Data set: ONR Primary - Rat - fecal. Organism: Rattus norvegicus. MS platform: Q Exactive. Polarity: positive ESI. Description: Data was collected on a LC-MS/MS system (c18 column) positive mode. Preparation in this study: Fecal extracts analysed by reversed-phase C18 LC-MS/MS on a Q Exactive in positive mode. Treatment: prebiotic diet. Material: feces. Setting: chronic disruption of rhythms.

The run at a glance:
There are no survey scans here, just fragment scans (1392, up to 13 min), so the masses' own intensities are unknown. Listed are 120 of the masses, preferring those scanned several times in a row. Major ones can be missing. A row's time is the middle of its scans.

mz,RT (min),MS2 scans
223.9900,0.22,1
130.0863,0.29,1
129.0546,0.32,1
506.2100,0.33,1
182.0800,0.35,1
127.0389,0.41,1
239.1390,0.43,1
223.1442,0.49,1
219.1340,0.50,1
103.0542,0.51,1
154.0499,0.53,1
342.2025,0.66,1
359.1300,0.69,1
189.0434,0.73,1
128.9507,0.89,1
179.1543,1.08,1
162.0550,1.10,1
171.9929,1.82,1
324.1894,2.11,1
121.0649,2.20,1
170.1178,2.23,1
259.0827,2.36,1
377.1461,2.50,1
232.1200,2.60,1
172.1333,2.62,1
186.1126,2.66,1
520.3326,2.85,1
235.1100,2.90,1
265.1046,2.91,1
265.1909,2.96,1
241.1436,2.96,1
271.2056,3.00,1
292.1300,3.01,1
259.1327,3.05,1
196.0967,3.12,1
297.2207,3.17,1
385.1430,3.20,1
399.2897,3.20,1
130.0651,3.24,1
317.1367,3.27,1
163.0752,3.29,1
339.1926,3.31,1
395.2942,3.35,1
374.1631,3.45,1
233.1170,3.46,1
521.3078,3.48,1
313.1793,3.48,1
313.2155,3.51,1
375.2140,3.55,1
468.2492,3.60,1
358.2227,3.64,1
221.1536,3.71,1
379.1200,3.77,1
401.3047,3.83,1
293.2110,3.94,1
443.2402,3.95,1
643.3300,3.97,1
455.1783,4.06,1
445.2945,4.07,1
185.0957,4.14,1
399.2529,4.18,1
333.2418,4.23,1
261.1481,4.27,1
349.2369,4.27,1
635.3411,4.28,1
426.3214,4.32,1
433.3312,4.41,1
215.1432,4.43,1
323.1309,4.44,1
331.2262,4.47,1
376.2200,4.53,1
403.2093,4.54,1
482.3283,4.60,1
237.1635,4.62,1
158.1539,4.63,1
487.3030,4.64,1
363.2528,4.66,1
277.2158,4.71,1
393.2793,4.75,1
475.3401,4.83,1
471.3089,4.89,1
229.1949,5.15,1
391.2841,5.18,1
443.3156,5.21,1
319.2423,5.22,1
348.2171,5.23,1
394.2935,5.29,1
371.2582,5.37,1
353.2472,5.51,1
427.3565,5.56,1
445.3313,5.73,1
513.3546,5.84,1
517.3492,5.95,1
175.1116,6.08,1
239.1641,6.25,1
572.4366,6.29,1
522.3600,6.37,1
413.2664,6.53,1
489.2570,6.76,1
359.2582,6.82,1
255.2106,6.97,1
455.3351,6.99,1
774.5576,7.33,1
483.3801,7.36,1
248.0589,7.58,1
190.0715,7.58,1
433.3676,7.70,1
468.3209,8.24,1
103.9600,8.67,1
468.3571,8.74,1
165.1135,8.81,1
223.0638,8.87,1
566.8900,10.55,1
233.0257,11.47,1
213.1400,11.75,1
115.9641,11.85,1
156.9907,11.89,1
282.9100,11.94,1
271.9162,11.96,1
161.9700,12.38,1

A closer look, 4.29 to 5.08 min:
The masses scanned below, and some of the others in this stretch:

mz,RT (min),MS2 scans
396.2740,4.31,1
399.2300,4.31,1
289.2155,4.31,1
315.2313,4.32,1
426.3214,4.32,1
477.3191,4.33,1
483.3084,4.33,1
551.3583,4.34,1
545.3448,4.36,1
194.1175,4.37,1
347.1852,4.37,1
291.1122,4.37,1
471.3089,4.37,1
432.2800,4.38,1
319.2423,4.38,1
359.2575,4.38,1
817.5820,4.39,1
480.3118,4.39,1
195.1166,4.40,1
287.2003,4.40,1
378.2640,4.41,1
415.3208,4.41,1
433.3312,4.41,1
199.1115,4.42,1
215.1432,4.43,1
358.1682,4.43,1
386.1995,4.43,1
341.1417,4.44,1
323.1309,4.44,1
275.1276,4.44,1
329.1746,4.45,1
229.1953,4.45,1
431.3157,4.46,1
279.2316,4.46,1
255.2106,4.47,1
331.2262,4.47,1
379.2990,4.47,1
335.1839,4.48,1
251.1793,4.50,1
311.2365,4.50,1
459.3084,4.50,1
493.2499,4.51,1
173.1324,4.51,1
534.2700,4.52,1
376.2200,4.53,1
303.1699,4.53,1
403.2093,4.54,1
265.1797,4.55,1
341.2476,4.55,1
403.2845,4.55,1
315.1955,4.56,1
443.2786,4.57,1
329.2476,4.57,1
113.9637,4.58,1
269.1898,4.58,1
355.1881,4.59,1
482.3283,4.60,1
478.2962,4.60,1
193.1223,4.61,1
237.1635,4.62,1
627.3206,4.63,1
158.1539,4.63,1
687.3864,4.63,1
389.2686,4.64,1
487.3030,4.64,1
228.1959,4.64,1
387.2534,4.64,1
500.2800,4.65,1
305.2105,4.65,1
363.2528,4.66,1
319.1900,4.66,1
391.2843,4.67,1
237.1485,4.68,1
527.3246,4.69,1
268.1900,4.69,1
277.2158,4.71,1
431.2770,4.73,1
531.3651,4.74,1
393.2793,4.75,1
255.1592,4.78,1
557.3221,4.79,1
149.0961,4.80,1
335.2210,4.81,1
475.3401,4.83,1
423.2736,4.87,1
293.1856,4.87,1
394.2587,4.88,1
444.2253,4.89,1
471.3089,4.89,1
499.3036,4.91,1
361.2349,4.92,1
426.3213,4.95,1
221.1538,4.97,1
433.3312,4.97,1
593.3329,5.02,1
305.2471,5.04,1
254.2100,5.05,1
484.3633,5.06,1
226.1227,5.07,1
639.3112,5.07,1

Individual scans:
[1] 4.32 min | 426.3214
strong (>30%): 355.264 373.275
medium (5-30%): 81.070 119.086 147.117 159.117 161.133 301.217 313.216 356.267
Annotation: Likely Muricholic acid, CC(CCC(=O)O)C1CCC2C3C(O)C(O)C4CC(O)CCC4(C)C3CCC12C (C24H40O5, [M+NH4]+). Class: Steroids and steroid derivatives.
Ranked candidates for C24H40O5 [M+NH4]+:
- Muricholic acid, CC(CCC(=O)O)C1CCC2C3C(O)C(O)C4CC(O)CCC4(C)C3CCC12C: 0.72
- CC(CCC(=O)O)C1CCC2C3C(O)CC4CC(O)CCC4(C)C3C(O)CC12C: 0.05
- none of these: 0.23
Peak formulas, by exact mass:
- 81.070: C6H9+
- 119.086: C9H11+
- 147.117: C11H15+
- 159.117: C12H15+
- 161.133: C12H17+
- 313.216: C21H29O2+
- 355.264: C24H35O2+
- 373.275: C24H37O3+ (2 H2O + NH3 lost)

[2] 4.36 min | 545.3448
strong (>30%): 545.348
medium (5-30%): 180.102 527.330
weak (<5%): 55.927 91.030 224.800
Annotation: Tentative composition C30H50NaO7+. This scan alone may not settle the call.

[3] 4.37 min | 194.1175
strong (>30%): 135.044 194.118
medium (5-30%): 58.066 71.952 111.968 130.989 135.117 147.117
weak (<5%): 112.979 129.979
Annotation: Ion C11H16NO2+, likely [M]+ of C11H16NO2; structure open.
Ranked candidates for C11H16NO2 [M]+:
- (4-carboxyphenyl)methyl-trimethylazanium, C[N+](C)(C)Cc1ccc(C(=O)O)cc1: 0.48
- (3-carboxyphenyl)methyl-trimethylazanium, C[N+](C)(C)Cc1cccc(C(=O)O)c1: 0.03
- none of these: 0.49
Peak formulas, by exact mass:
- 58.066: C3H8N+
- 135.044: C8H7O2+ (C3H9N lost)
- 135.117: C10H15+ (CHNO2 lost)
- 194.118: precursor

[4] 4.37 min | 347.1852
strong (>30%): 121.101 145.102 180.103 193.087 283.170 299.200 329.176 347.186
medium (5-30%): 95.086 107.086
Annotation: Composition C20H27O5+; not identified further.
Peak formulas, by exact mass:
- 95.086: C7H11+
- 107.086: C8H11+
- 121.101: C9H13+
- 145.102: C11H13+
- 193.087: C11H13O3+
- 283.170: C19H23O2+ (CH2O2 + H2O lost)
- 329.176: C20H25O4+ (H2O lost)
- 347.186: precursor

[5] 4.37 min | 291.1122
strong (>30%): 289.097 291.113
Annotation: Tentative composition C18H15N2O2+. This scan alone may not settle the call.

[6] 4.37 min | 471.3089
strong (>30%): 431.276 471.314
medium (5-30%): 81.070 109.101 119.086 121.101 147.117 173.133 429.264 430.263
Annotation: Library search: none. Formula: undetermined. By mass alone: 173.133 C13H17+, 147.117 C11H15+, 121.101 C9H13+, 119.086 C9H11+, 109.101 C8H13+, 81.070 C6H9+.

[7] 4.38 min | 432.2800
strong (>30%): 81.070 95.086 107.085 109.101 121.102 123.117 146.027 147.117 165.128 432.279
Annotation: Tentatively Muricholic acid, CC(CCC(=O)O)C1CCC2C3C(O)C(O)C4CC(O)CCC4(C)C3CCC12C or a related isomer (C24H40O5, [M+Na]+). The selected precursor is its M+1 isotope peak.

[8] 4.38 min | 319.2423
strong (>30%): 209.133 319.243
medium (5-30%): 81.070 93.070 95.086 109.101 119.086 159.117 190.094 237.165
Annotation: Tentative composition C24H31+. Another ion of the same compound would help confirm this.
Peak formulas, by exact mass:
- 81.070: C6H9+
- 93.070: C7H9+
- 95.086: C7H11+
- 109.101: C8H13+
- 119.086: C9H11+
- 159.117: C12H15+
- 209.133: C16H17+
- 237.165: C18H21+ (C6H10 lost)
- 319.243: precursor

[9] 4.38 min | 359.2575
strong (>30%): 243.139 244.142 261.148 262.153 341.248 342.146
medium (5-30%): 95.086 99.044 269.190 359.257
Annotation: Tentative composition C23H35O3+.
Peak formulas, by exact mass:
- 95.086: C7H11+
- 99.044: C5H7O2+
- 243.139: C16H19O2+
- 261.148: C16H21O3+ (C7H14 lost)
- 269.190: C19H25O+ (C4H10O2 lost)
- 341.248: C23H33O2+ (H2O lost)
- 359.257: precursor

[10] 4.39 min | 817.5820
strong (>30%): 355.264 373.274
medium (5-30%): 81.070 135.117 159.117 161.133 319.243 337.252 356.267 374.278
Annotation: Appears at about the same time as scan 1, and together they fit one molecule, C24H40O5, as [M+NH4]+ there and [2M+H]+ here. So this ion is probably C48H81O10+.
Peak formulas, by exact mass:
- 81.070: C6H9+
- 135.117: C10H15+
- 159.117: C12H15+
- 161.133: C12H17+
- 319.243: C24H31+
- 337.252: C24H33O+
- 355.264: C24H35O2+
- 373.274: C24H37O3+

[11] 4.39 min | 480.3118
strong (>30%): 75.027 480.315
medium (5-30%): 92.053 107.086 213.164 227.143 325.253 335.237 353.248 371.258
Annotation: Level 3: related to the [M+H]+ ion of a known compound, CSCCNC1CCC2(C)C(C1)CC(O)C1C2CC(O)C2(C)C(C(C)CCC(=O)O)CCC12, with -H2 (-2.0157 Da). 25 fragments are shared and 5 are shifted. Ion C27H46NO4S+, neutral C27H45NO4S. Treat the relationship as a lead only.
Peak formulas, by exact mass:
- 75.027: C3H7S+
- 92.053: C3H10NS+
- 107.086: C8H11+
- 213.164: C16H21+
- 227.143: C16H19O+
- 335.237: C24H31O+
- 353.248: C24H33O2+
- 480.315: precursor

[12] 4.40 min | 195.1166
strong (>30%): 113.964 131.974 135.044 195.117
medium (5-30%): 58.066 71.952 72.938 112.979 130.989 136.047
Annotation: Composition C15H15+; not identified further. Another ion of the same compound would help confirm this. Much of the strong signal is not assigned to this ion.

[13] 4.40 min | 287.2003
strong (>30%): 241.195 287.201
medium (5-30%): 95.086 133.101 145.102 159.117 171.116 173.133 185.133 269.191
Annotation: Composition C19H27O2+; not identified further.
Peak formulas, by exact mass:
- 95.086: C7H11+
- 133.101: C10H13+
- 145.102: C11H13+
- 159.117: C12H15+
- 171.116: C13H15+
- 173.133: C13H17+
- 185.133: C14H17+
- 241.195: C18H25+ (CH2O2 lost)
- 269.191: C19H25O+ (H2O lost)
- 287.201: precursor

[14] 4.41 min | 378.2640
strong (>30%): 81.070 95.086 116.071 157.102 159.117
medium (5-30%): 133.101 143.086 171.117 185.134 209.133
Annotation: Composition C22H36NO4+; not identified further.
Peak formulas, by exact mass:
- 81.070: C6H9+
- 95.086: C7H11+
- 133.101: C10H13+
- 143.086: C11H11+
- 157.102: C12H13+
- 159.117: C12H15+
- 171.117: C13H15+
- 185.134: C14H17+

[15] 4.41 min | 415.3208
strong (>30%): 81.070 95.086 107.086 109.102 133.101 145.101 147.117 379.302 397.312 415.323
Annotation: Composition C27H43O3+; not identified further.
Peak formulas, by exact mass:
- 81.070: C6H9+
- 95.086: C7H11+
- 107.086: C8H11+
- 109.102: C8H13+
- 133.101: C10H13+
- 145.101: C11H13+
- 147.117: C11H15+
- 397.312: C27H41O2+ (H2O lost)
- 415.323: precursor

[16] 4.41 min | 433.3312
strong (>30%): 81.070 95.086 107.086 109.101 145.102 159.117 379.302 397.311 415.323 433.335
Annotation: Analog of cholestan-6-oxo-3,5-diol (LMST01010126) (CC(C)CCCC(C)C1CCC2C3CC(=O)C4(O)CC(O)CCC4(C)C3CCC12C); mass difference +13.9793, +O -H2. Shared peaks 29, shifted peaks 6. Formula C27H44O4, [M+H]+. Reads as CH2 oxidized to a carbonyl. Treat the relationship as a lead only.
Peak formulas, by exact mass:
- 81.070: C6H9+
- 95.086: C7H11+
- 107.086: C8H11+
- 109.101: C8H13+
- 145.102: C11H13+
- 159.117: C12H15+
- 397.311: C27H41O2+ (2 H2O lost)
- 415.323: C27H43O3+ (H2O lost)
- 433.335: precursor

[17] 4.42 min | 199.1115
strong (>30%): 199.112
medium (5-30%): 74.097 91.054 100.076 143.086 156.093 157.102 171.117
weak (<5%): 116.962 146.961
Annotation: Composition C14H15O+; not identified further. This scan alone may not settle the call.
Peak formulas, by exact mass:
- 91.054: C7H7+
- 143.086: C11H11+ (C3H4O lost)
- 156.093: C12H12+•
- 157.102: C12H13+ (C2H2O lost)
- 171.117: C13H15+ (CO lost)
- 199.112: precursor

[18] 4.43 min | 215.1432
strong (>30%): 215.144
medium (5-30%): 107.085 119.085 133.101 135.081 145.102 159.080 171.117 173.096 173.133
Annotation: Composition C15H19O+; not identified further.
Peak formulas, by exact mass:
- 107.085: C8H11+
- 119.085: C9H11+ (C6H8O lost)
- 133.101: C10H13+ (C5H6O lost)
- 135.081: C9H11O+ (C6H8 lost)
- 145.102: C11H13+ (C4H6O lost)
- 159.080: C11H11O+ (C4H8 lost)
- 171.117: C13H15+ (C2H4O lost)
- 173.096: C12H13O+ (C3H6 lost)
- 173.133: C13H17+ (C2H2O lost)
- 215.144: precursor

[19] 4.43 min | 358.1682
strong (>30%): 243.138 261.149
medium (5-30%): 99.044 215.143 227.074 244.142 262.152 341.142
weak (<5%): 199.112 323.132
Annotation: Composition C17H28NO5S+; not identified further.
Peak formulas, by exact mass:
- 99.044: C5H7O2+
- 199.112: C14H15O+
- 215.143: C15H19O+
- 227.074: C11H15O3S+
- 243.138: C16H19O2+
- 261.149: C16H21O3+
- 323.132: C17H23O4S+ (H2O + NH3 lost)
- 341.142: C17H25O5S+ (NH3 lost)

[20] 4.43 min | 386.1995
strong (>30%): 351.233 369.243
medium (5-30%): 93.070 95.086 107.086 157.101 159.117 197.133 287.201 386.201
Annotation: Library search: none. Formula: undetermined. By mass alone: 159.117 C12H15+, 157.101 C12H13+, 107.086 C8H11+, 95.086 C7H11+, 93.070 C7H9+.

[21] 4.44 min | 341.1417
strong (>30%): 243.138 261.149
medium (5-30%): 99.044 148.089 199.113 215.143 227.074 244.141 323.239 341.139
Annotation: Composition C17H25O5S+; not identified further. Another ion of the same compound would help confirm this.
Peak formulas, by exact mass:
- 99.044: C5H7O2+
- 199.113: C14H15O+
- 215.143: C15H19O+
- 227.074: C11H15O3S+
- 243.138: C16H19O2+
- 261.149: C16H21O3+ (CH4O2S lost)
- 341.139: precursor

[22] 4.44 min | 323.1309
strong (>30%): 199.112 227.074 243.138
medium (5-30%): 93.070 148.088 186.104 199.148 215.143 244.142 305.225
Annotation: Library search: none. Tentative formulas, best first: C17H23O4S+, score 0.67. If C17H23O4S+: fragments: 243.138 C16H19O2+, 227.074 C11H15O3S+, 215.143 C15H19O+, 199.148 C15H19+, 199.112 C14H15O+, 93.070 C7H9+.

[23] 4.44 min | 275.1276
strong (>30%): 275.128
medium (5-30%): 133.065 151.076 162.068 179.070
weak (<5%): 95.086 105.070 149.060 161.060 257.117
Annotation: Composition C16H19O4+; not identified further.
Peak formulas, by exact mass:
- 95.086: C7H11+
- 105.070: C8H9+
- 133.065: C9H9O+
- 149.060: C9H9O2+
- 151.076: C9H11O2+
- 161.060: C10H9O2+
- 162.068: C10H10O2+•
- 179.070: C10H11O3+ (C6H8O lost)
- 257.117: C16H17O3+ (H2O lost)
- 275.128: precursor

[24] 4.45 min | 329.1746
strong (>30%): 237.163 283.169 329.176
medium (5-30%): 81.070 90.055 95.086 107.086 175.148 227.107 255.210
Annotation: Composition C20H25O4+; not identified further.
Peak formulas, by exact mass:
- 81.070: C6H9+
- 95.086: C7H11+
- 107.086: C8H11+
- 175.148: C13H19+
- 227.107: C15H15O2+
- 237.163: C18H21+ (C2H4O4 lost)
- 283.169: C19H23O2+ (CH2O2 lost)
- 329.176: precursor

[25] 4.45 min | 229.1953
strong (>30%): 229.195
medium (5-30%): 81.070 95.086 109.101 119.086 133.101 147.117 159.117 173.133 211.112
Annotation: Composition C17H25+; not identified further.
Peak formulas, by exact mass:
- 81.070: C6H9+
- 95.086: C7H11+
- 109.101: C8H13+
- 119.086: C9H11+
- 133.101: C10H13+ (C7H12 lost)
- 147.117: C11H15+ (C6H10 lost)
- 159.117: C12H15+ (C5H10 lost)
- 173.133: C13H17+ (C4H8 lost)
- 229.195: precursor

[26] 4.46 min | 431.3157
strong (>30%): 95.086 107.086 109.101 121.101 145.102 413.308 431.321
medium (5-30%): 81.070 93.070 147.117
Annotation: Composition C27H43O4+; not identified further. Class: Steroids and steroid derivatives.
Peak formulas, by exact mass:
- 81.070: C6H9+
- 93.070: C7H9+
- 95.086: C7H11+
- 107.086: C8H11+
- 109.101: C8H13+
- 121.101: C9H13+
- 145.102: C11H13+
- 147.117: C11H15+
- 431.321: precursor

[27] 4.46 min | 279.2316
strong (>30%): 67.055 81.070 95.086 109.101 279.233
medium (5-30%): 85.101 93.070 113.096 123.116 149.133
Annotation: Composition C18H31O2+; not identified further. Class: Fatty Acyls.
Peak formulas, by exact mass:
- 67.055: C5H7+
- 81.070: C6H9+
- 85.101: C6H13+
- 93.070: C7H9+
- 95.086: C7H11+
- 109.101: C8H13+
- 113.096: C7H13O+
- 123.116: C9H15+
- 149.133: C11H17+
- 279.233: precursor

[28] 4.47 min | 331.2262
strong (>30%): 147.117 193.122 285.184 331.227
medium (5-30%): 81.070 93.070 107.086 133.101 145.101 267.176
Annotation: Composition C21H31O3+; not identified further.
Peak formulas, by exact mass:
- 81.070: C6H9+
- 93.070: C7H9+
- 107.086: C8H11+
- 133.101: C10H13+
- 145.101: C11H13+
- 147.117: C11H15+
- 193.122: C12H17O2+
- 267.176: C19H23O+
- 285.184: C19H25O2+ (C2H6O lost)
- 331.227: precursor

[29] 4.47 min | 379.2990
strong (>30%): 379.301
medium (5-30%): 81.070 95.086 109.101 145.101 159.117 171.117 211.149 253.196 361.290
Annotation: Composition C27H39O+; not identified further.
Peak formulas, by exact mass:
- 81.070: C6H9+
- 95.086: C7H11+
- 109.101: C8H13+
- 145.101: C11H13+
- 159.117: C12H15+
- 171.117: C13H15+
- 211.149: C16H19+
- 253.196: C19H25+
- 361.290: C27H37+ (H2O lost)
- 379.301: precursor

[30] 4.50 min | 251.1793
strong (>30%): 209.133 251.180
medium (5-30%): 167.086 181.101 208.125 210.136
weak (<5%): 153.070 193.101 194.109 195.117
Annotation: Composition C19H23+; not identified further.
Peak formulas, by exact mass:
- 167.086: C13H11+ (C6H12 lost)
- 181.101: C14H13+ (C5H10 lost)
- 193.101: C15H13+ (C4H10 lost)
- 195.117: C15H15+ (C4H8 lost)
- 209.133: C16H17+ (C3H6 lost)
- 251.180: precursor

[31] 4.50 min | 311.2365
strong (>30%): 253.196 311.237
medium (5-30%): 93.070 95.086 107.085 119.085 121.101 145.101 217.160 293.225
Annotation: Composition C22H31O+; not identified further.
Ranked candidates for C22H32O2 [M+H-H2O]+:
- CC(C=O)C1CCC2C3=CC=C4CC(O)CCC4(C)C3CCC21C: 0.29
- CC#CC1(O)CCC2C3CCC4CC(=O)CCC4(C)C3CCC21C: 0.03
- none of these: 0.68
Peak formulas, by exact mass:
- 93.070: C7H9+
- 95.086: C7H11+
- 107.085: C8H11+
- 119.085: C9H11+
- 121.101: C9H13+
- 145.101: C11H13+
- 217.160: C15H21O+ (C7H10 lost)
- 253.196: C19H25+ (C3H6O lost)
- 311.237: precursor

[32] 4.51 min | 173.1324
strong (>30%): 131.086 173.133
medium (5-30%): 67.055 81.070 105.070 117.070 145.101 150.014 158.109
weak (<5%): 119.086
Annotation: Composition C13H17+; not identified further.
Ranked candidates:
- 4,6,7-trimethyl-1,2,3,4-tetrahydronaphthalen-1-ol, Cc1cc2c(cc1C)C(O)CCC2C as [M+H-H2O]+: 0.05
- 2,2,4,7-tetramethyl-1,3-dihydroinden-1-ol, Cc1ccc(C)c2c1CC(C)(C)C2O as [M+H-H2O]+: 0.04
- 1,1,6-Trimethyl-1,2-dihydronaphthalene, Cc1ccc2c(c1)C=CCC2(C)C as [M+H]+: 0.03
- none of these: 0.88
Peak formulas, by exact mass:
- 67.055: C5H7+
- 81.070: C6H9+ (C7H8 lost)
- 105.070: C8H9+ (C5H8 lost)
- 117.070: C9H9+ (C4H8 lost)
- 119.086: C9H11+ (C4H6 lost)
- 131.086: C10H11+ (C3H6 lost)
- 145.101: C11H13+ (C2H4 lost)
- 158.109: C12H14+•
- 173.133: precursor

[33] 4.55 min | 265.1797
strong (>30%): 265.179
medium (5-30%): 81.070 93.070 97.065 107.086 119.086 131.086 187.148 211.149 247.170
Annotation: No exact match. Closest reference: FA 18:2;O3 ([M+H-2H2O]+ 293.2111), shifted by -28.0313 (-C2H4). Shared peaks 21, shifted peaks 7. Ion formula C16H25O3+. The scaffold is a hypothesis.
Peak formulas, by exact mass:
- 81.070: C6H9+
- 93.070: C7H9+
- 97.065: C6H9O+
- 107.086: C8H11+
- 119.086: C9H11+
- 131.086: C10H11+
- 211.149: C16H19+ (3 H2O lost)
- 247.170: C16H23O2+ (H2O lost)
- 265.179: precursor

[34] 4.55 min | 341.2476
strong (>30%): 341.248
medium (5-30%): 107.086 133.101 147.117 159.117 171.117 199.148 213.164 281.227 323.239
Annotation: Composition C23H33O2+; not identified further.
Peak formulas, by exact mass:
- 107.086: C8H11+
- 133.101: C10H13+
- 147.117: C11H15+
- 159.117: C12H15+
- 171.117: C13H15+
- 199.148: C15H19+
- 213.164: C16H21+
- 281.227: C21H29+ (C2H4O2 lost)
- 323.239: C23H31O+ (H2O lost)
- 341.248: precursor

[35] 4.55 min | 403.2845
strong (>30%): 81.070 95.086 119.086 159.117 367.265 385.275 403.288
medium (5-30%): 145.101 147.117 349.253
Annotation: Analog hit: Deoxycholic acid | CC(CCC(=O)O)C1CCC2C3CCC4CC(O)CCC4(C)C3CC(O)C12C | [M+H-H2O]+ | delta +27.9949 | +CO. (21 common, 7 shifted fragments) Ion formula C25H39O4+. The formula is firmer than the structure.
Peak formulas, by exact mass:
- 81.070: C6H9+
- 95.086: C7H11+
- 119.086: C9H11+
- 145.101: C11H13+
- 147.117: C11H15+
- 159.117: C12H15+
- 349.253: C25H33O+ (3 H2O lost)
- 367.265: C25H35O2+ (2 H2O lost)
- 385.275: C25H37O3+ (H2O lost)
- 403.288: precursor

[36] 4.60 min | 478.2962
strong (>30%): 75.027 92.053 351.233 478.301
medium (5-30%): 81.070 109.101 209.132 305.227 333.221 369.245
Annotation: Ion C27H44NO4S+, likely [M+H]+ of C27H43NO4S; structure open. Class: Steroids and steroid derivatives.
Ranked candidates for C27H43NO4S [M+H]+:
- CSCCNC(=O)CCC(C)C1CCC2C3C(=O)CC4CC(O)CCC4(C)C3CC(=O)C12C (in silico): 0.19
- none of these: 0.81
Peak formulas, by exact mass:
- 75.027: C3H7S+
- 81.070: C6H9+
- 92.053: C3H10NS+
- 109.101: C8H13+
- 209.132: C16H17+
- 333.221: C24H29O+
- 351.233: C24H31O2+
- 478.301: precursor

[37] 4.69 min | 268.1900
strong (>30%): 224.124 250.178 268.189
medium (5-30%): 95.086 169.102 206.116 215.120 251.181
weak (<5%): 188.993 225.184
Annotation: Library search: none. Formula: undetermined. By mass alone: 95.086 C7H11+.

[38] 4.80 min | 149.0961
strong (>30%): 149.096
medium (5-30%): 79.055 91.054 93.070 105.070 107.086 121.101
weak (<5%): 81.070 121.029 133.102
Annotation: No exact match. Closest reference: Safranal, CC1=C(C=O)C(C)(C)CC=C1 ([M+H]+ 151.1117), shifted by -2.0157 (-H2). 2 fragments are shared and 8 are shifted. Likely C10H12O, observed as [M+H]+. Reads as two fewer hydrogens (one more ring or double bond). Treat the relationship as a lead only.
Peak formulas, by exact mass:
- 79.055: C6H7+ (C4H6O lost)
- 81.070: C6H9+ (C4H4O lost)
- 91.054: C7H7+ (C3H6O lost)
- 93.070: C7H9+ (C3H4O lost)
- 105.070: C8H9+ (C2H4O lost)
- 107.086: C8H11+ (C2H2O lost)
- 121.101: C9H13+ (CO lost)
- 149.096: precursor

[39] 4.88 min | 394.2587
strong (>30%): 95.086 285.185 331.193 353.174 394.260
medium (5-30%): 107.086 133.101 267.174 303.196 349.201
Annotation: Ion C22H36NO5+, likely [M+NH4]+ of C22H32O5; structure open.
Ranked candidates for C22H32O5 [M+NH4]+:
- CCOC1C=C(CCC2(C)C(C)CCC3(C)C(C(=O)O)=CCCC32)C(=O)O1: 0.07
- CCOC1OC(=O)C2=C1C1(C)CCC3C(C)(C(=O)O)CCCC3(C)C1CC2 (in silico): 0.04
- CCOC12CC3C(CCC4C(C)(C(=O)O)CCCC34C)C(C)C1=CC(=O)O2 (in silico): 0.03
- none of these: 0.86
Peak formulas, by exact mass:
- 95.086: C7H11+
- 107.086: C8H11+
- 133.101: C10H13+
- 267.174: C19H23O+
- 285.185: C19H25O2+
- 303.196: C19H27O3+ (C3H9NO2 lost)
- 349.201: C20H29O5+ (C2H7N lost)
- 394.260: precursor

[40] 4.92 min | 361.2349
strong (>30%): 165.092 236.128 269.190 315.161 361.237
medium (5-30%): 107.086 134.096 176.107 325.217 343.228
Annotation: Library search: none. Formula: undetermined. By mass alone: 165.092 C10H13O2+, 134.096 C9H12N+, 107.086 C8H11+.

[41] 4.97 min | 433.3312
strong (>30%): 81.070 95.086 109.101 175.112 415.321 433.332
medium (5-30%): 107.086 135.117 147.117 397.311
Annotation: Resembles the [M+H-H2O]+ spectrum of cholestan-6-oxo-3,5-diol (LMST01010126) (CC(C)CCCC(C)C1CCC2C3CC(=O)C4(O)CC(O)CCC4(C)C3CCC12C, m/z 401.3414); the precursor differs by +O2. (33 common, 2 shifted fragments) That gives C27H45O4+. Reads as two more oxygens. The formula is firmer than the structure.
Peak formulas, by exact mass:
- 81.070: C6H9+
- 95.086: C7H11+
- 107.086: C8H11+
- 109.101: C8H13+
- 135.117: C10H15+
- 147.117: C11H15+
- 175.112: C12H15O+
- 397.311: C27H41O2+ (2 H2O lost)
- 415.321: C27H43O3+ (H2O lost)
- 433.332: precursor

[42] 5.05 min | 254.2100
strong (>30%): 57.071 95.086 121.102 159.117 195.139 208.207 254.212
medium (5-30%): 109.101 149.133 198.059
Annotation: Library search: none. Formula: undetermined. By mass alone: 149.133 C11H17+, 109.101 C8H13+, 95.086 C7H11+, 57.071 C4H9+.

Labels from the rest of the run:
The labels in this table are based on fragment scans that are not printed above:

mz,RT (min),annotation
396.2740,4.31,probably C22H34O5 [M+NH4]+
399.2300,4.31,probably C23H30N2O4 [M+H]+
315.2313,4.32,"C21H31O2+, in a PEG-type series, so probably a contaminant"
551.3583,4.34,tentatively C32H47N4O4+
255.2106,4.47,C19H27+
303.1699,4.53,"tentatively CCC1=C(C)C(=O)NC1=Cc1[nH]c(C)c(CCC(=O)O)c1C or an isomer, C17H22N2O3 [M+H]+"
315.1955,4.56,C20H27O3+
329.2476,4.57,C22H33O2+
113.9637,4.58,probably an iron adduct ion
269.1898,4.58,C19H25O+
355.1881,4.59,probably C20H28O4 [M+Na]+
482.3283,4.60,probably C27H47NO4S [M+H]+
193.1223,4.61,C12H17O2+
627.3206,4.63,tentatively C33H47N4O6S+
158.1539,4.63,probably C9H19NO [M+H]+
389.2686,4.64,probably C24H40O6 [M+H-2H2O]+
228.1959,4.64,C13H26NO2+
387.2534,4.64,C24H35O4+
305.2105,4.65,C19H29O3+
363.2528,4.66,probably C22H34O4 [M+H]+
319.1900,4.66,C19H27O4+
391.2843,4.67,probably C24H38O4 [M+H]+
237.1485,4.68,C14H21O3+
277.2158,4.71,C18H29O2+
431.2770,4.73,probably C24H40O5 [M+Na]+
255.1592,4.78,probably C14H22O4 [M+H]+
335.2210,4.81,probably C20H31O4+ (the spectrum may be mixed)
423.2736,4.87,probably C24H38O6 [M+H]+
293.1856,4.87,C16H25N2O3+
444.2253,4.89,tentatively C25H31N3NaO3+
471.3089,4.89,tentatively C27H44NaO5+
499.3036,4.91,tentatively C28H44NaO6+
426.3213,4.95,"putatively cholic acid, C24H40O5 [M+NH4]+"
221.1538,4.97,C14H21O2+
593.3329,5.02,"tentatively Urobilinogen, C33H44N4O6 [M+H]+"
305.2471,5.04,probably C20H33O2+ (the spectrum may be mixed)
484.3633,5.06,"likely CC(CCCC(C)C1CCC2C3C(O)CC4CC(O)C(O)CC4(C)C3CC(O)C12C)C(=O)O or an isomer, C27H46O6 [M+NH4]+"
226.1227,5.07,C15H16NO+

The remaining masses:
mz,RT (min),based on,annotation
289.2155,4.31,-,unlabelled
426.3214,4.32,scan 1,"likely Muricholic acid, C24H40O5 [M+NH4]+"
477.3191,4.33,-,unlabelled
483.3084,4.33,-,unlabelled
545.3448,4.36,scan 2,tentatively C30H50NaO7+
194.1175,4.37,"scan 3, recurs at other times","probably C11H16NO2 [M]+ (perhaps background, or a peak's tail)"
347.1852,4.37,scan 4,C20H27O5+
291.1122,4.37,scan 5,tentatively C18H15N2O2+
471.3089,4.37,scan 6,unlabelled
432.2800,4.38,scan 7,perhaps an isotope peak of C24H40NaO5+
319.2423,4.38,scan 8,tentatively C24H31+
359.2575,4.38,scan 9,"tentatively C23H35O3+, in a PEG-type series, so probably a contaminant"
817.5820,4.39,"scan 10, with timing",probably [2M+H]+ of the molecule that gives 426.3214 (likely Muricholic acid)
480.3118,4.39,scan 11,probably C27H45NO4S [M+H]+
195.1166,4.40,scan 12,probably C15H15+ (the spectrum may be mixed)
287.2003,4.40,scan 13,C19H27O2+
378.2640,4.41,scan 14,C22H36NO4+
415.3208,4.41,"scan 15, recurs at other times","C27H43O3+ (perhaps background, or a peak's tail)"
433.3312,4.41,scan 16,probably C27H44O4 [M+H]+
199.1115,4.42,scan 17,probably C14H15O+
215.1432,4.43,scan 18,C15H19O+
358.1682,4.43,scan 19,C17H28NO5S+
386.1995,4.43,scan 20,unlabelled
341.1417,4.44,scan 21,probably C17H25O5S+
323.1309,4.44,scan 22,unlabelled
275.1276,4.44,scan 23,C16H19O4+
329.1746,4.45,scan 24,C20H25O4+
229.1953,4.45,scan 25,C17H25+
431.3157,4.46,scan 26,C27H43O4+
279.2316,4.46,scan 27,C18H31O2+
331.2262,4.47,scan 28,C21H31O3+
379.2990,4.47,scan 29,C27H39O+
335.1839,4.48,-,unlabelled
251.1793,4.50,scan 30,C19H23+
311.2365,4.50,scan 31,C22H31O+
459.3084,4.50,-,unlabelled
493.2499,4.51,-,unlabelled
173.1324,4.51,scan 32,C13H17+
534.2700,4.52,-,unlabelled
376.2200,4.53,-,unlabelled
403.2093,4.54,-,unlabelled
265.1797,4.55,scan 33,C16H25O3+
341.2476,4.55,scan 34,C23H33O2+
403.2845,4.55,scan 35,"C25H39O4+, in a PEG-type series, so probably a contaminant"
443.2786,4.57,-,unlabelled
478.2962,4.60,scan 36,probably C27H43NO4S [M+H]+
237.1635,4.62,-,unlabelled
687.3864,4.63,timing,probably [2M+Na]+ of the molecule that gives 355.1881 (C20H28O4)
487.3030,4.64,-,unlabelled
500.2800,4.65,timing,probably [M+Na]+ of the molecule that gives 478.2962 (C27H43NO4S)
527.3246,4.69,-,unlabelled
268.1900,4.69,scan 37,unlabelled
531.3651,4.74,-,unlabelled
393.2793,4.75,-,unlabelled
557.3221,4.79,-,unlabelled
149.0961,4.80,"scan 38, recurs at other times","probably C10H12O [M+H]+ (perhaps background, or a peak's tail)"
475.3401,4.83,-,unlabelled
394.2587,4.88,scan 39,probably C22H32O5 [M+NH4]+
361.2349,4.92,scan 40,unlabelled
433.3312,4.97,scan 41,C27H45O4+
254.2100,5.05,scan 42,unlabelled
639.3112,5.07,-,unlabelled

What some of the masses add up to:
- At 4.32 min, 2 masses probably come from one molecule, likely Muricholic acid (C24H40O5): 426.3214 [M+NH4]+ and 817.5820 [2M+H]+.
- At 4.59 min, 2 masses probably come from one molecule, C20H28O4: 355.1881 [M+Na]+ and 687.3864 [2M+Na]+.
- At 4.60 min, 2 masses probably come from one molecule, C27H43NO4S: 478.2962 [M+H]+ and 500.2800 [M+Na]+.